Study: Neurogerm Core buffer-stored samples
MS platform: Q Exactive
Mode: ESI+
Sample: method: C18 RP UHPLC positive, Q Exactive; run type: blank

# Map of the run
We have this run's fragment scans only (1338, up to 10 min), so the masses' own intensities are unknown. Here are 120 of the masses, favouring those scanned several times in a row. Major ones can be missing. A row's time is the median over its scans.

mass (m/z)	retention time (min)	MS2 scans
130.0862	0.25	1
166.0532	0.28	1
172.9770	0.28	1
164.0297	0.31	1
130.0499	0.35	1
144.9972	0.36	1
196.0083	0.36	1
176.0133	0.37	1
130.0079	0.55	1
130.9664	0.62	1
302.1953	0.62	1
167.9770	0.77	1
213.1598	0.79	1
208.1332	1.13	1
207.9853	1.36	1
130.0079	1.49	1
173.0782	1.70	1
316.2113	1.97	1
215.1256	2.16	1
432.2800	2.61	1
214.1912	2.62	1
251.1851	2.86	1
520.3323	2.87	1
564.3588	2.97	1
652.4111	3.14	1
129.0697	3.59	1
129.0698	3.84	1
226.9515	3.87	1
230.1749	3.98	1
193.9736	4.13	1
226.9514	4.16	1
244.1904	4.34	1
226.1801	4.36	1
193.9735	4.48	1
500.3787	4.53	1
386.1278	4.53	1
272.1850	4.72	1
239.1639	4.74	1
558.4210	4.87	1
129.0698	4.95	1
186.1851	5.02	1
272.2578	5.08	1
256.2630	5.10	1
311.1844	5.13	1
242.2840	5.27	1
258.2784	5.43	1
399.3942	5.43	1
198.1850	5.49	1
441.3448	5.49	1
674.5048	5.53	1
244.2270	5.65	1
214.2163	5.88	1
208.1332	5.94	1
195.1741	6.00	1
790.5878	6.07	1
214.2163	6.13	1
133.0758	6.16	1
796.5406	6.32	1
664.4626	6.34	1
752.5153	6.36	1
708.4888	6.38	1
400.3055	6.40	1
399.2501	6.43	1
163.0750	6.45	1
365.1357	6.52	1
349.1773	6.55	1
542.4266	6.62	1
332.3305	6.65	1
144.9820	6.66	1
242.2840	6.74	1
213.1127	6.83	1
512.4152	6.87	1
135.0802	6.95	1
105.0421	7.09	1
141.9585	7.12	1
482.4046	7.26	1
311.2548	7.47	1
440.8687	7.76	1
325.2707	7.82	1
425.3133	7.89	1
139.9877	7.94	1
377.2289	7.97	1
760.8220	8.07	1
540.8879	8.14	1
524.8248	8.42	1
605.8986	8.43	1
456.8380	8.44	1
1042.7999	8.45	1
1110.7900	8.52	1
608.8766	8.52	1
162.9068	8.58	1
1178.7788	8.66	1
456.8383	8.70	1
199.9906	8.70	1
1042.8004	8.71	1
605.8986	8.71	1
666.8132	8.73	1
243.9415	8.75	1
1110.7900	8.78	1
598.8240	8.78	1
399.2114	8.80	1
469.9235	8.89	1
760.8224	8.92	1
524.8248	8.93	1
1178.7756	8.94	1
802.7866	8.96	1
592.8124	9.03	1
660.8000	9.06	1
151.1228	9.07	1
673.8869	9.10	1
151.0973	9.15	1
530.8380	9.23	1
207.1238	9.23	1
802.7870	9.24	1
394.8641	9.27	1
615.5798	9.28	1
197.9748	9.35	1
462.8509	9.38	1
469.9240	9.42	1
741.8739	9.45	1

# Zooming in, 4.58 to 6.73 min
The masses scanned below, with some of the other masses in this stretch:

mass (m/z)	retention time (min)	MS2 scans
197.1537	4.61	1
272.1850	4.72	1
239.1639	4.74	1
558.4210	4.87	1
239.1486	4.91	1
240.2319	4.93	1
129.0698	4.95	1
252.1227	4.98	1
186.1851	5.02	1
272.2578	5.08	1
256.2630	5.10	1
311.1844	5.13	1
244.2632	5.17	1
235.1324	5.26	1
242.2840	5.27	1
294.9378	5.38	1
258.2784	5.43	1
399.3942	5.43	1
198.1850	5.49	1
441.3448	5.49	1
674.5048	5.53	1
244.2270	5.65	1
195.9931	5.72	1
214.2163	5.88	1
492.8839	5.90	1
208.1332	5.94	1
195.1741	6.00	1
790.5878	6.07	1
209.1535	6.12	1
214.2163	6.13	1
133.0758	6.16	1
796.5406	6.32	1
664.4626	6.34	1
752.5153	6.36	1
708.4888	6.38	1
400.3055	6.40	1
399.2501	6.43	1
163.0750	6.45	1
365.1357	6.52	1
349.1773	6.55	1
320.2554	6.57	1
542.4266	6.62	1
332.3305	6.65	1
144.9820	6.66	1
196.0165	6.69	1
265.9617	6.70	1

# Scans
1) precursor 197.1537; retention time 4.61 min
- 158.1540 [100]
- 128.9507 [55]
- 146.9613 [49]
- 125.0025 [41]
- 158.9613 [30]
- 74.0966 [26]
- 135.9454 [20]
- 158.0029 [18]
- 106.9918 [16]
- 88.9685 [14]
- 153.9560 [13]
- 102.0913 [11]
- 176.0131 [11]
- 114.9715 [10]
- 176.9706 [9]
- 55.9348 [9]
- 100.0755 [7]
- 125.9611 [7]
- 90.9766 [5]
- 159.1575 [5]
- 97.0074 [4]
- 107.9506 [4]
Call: Best ion formula, uncertain: C12H21O2+. This spectrum alone may not be enough to confirm it. Some main peaks are unassigned, so the spectrum may be mixed.

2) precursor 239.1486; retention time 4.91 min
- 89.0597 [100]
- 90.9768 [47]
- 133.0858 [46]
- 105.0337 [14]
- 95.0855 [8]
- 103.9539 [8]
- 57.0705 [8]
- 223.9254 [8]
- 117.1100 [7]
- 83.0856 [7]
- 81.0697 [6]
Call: Tentatively pentaethylene glycol, OCCOCCOCCOCCOCCO (C10H22O6, [M+H]+). Class: Organooxygen compounds.
Possible structures for C10H22O6 [M+H]+ (probability):
  pentaethylene glycol, OCCOCCOCCOCCOCCO (0.61)
  other (0.39)
Annotated peaks:
  133.0858 C6H13O3+
  105.0337 C7H5O+
  95.0855 C7H11+
  89.0597 C4H9O2+
  83.0856 C6H11+
  81.0697 C6H9+
  57.0705 C4H9+

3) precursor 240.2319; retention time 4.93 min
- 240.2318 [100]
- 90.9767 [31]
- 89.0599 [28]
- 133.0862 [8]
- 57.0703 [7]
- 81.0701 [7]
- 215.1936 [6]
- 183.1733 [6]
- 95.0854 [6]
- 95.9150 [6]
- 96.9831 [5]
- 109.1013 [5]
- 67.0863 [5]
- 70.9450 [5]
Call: Best ion formula, uncertain: C15H30NO+. May be an in-source fragment.

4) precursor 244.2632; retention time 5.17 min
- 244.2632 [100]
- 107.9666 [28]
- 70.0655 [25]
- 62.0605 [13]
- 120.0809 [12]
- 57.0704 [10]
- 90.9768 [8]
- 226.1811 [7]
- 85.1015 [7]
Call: Best ion formula, uncertain: C15H34NO+.

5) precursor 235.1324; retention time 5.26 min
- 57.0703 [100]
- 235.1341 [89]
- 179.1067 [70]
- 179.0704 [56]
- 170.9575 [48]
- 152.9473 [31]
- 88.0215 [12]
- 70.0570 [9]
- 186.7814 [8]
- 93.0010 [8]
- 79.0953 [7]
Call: C14H19O3+; most likely C14H18O3 as [M+H]+. No structure assigned. A better scan would help confirm this.
Annotated peaks:
  235.1341 C14H19O3+ precursor
  179.1067 C11H15O2+ (loss of C3H4O)
  179.0704 C10H11O3+ (loss of C4H8)
  57.0703 C4H9+

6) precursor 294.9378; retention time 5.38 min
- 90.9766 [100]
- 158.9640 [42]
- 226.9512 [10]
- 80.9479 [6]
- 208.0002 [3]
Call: Reads as salt cluster ion.

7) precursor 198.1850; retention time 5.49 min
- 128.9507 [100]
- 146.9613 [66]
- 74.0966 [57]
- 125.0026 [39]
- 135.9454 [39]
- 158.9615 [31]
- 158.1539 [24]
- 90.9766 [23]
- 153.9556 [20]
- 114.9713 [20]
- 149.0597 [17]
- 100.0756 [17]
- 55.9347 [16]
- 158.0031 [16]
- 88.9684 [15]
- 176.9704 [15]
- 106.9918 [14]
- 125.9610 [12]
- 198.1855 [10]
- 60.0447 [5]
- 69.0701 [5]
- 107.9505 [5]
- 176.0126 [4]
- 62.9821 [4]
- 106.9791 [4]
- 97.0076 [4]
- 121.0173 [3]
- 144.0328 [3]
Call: Best ion formula, uncertain: C12H24NO+. This spectrum alone may not be enough to confirm it. Some main peaks are unassigned, so the spectrum may be mixed.

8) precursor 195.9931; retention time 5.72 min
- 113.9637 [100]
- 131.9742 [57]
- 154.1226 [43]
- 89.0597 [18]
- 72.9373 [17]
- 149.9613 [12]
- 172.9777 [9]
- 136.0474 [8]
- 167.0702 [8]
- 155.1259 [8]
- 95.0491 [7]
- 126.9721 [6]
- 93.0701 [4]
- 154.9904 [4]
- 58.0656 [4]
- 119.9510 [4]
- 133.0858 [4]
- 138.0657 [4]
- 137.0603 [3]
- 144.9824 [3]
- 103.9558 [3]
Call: Reads as inorganic or metal-containing ion.

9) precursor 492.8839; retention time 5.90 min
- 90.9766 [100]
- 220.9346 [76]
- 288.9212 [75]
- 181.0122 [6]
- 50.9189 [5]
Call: Reads as inorganic or metal-containing ion.

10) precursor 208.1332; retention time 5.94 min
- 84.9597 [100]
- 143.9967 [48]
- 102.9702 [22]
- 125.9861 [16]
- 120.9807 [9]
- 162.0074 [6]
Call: Best ion formula, uncertain: C12H18NO2+. Some main peaks are unassigned, so the spectrum may be mixed.

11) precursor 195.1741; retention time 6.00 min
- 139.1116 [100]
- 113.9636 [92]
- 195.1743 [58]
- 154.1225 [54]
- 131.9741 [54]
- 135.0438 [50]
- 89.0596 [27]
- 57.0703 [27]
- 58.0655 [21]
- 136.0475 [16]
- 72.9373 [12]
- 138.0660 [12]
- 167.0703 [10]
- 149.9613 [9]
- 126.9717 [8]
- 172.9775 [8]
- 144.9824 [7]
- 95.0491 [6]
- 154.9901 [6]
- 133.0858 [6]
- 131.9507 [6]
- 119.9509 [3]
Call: C13H23O+; most likely C13H22O as [M+H]+. No structure assigned. Some main peaks are unassigned, so the spectrum may be mixed.

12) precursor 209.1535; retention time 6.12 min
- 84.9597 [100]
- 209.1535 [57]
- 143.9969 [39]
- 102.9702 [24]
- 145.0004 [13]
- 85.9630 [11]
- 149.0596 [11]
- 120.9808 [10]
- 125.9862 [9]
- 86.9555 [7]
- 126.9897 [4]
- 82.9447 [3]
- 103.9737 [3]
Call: Best ion formula, uncertain: C13H21O2+. This spectrum alone may not be enough to confirm it. Some main peaks are unassigned, so the spectrum may be mixed.

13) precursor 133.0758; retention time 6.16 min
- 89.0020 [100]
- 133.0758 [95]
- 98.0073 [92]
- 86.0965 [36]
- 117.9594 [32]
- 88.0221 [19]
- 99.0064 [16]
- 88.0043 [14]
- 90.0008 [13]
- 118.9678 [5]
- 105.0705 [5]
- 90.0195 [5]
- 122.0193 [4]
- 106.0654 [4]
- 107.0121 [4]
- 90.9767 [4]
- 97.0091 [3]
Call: No annotation.

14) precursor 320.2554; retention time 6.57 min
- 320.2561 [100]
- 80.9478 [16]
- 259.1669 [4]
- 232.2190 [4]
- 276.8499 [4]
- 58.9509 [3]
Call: The ion is C18H35NNaO2+. Another ion of the same compound would help confirm this.

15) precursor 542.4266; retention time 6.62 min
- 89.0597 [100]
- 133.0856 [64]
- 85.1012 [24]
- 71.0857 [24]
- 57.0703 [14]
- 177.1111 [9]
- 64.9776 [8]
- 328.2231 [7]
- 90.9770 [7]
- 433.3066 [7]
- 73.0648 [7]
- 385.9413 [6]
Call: Tentatively CCCCCCCCCCCOCCOCCOCCOCCOCCOCCOCCOCCO or a related isomer (C27H56O9, [M+NH4]+). Class: Organooxygen compounds.
Annotated peaks:
  177.1111 C8H17O4+
  133.0856 C6H13O3+
  89.0597 C4H9O2+
  85.1012 C6H13+
  73.0648 C4H9O+
  71.0857 C5H11+
  57.0703 C4H9+

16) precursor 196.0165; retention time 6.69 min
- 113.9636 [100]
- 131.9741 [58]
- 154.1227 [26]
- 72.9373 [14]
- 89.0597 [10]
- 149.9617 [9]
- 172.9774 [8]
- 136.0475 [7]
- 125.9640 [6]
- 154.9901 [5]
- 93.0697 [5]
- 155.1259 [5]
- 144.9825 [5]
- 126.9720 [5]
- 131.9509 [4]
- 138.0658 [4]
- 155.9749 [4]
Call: Reads as inorganic or metal-containing ion.

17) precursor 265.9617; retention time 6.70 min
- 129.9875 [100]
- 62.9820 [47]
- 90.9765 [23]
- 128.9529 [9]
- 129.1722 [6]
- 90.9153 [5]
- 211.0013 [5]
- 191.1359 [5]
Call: Reads as inorganic or metal-containing ion.

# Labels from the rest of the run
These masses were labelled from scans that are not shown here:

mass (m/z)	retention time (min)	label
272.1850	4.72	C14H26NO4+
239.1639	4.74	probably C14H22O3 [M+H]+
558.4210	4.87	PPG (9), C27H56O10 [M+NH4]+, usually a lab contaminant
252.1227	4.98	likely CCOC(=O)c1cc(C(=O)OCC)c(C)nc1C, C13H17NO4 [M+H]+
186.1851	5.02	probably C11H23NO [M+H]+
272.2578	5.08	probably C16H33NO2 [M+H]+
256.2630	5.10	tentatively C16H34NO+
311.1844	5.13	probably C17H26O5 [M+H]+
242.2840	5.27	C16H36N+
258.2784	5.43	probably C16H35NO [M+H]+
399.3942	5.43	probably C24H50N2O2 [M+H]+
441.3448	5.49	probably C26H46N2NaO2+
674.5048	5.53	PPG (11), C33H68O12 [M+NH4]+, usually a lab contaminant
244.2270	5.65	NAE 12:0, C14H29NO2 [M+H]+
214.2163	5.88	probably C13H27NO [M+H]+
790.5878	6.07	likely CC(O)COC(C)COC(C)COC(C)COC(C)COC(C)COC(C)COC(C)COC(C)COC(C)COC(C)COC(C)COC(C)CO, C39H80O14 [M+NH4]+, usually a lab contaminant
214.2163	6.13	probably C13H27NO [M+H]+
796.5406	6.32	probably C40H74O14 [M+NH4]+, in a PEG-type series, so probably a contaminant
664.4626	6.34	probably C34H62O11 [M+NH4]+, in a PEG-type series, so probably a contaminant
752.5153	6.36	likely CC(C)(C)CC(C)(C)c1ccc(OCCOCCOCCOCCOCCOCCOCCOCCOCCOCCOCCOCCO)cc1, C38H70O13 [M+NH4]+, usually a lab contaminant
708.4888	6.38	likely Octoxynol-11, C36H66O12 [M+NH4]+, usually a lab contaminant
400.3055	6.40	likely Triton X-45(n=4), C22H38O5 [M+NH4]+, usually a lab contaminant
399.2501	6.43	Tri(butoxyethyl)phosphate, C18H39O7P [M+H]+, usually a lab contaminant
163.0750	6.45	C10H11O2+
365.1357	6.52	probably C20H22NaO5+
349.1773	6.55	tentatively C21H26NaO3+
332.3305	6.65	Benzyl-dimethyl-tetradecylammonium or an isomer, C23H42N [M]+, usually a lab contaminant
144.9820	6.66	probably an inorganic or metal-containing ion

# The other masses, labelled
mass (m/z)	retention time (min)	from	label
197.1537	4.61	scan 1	tentatively C12H21O2+ (the spectrum may be mixed)
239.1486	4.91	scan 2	tentatively pentaethylene glycol, C10H22O6 [M+H]+, usually a lab contaminant
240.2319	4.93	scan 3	tentatively C15H30NO+
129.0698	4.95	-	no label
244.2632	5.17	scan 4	tentatively C15H34NO+
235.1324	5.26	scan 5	probably C14H18O3 [M+H]+
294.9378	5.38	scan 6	probably a salt cluster ion
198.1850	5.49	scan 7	tentatively C12H24NO+ (the spectrum may be mixed)
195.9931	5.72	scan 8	probably an inorganic or metal-containing ion
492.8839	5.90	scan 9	probably an inorganic or metal-containing ion
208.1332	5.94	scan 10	tentatively C12H18NO2+ (the spectrum may be mixed)
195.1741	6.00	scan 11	probably C13H22O [M+H]+ (the spectrum may be mixed)
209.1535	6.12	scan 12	tentatively C13H21O2+ (the spectrum may be mixed)
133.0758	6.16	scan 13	no label
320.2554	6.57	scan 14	probably C18H35NNaO2+
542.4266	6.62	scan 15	tentatively CCCCCCCCCCCOCCOCCOCCOCCOCCOCCOCCOCCO or an isomer, C27H56O9 [M+NH4]+, usually a lab contaminant
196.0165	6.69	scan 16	probably an inorganic or metal-containing ion
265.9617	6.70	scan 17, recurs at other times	probably an inorganic or metal-containing ion (perhaps background, or a peak's tail)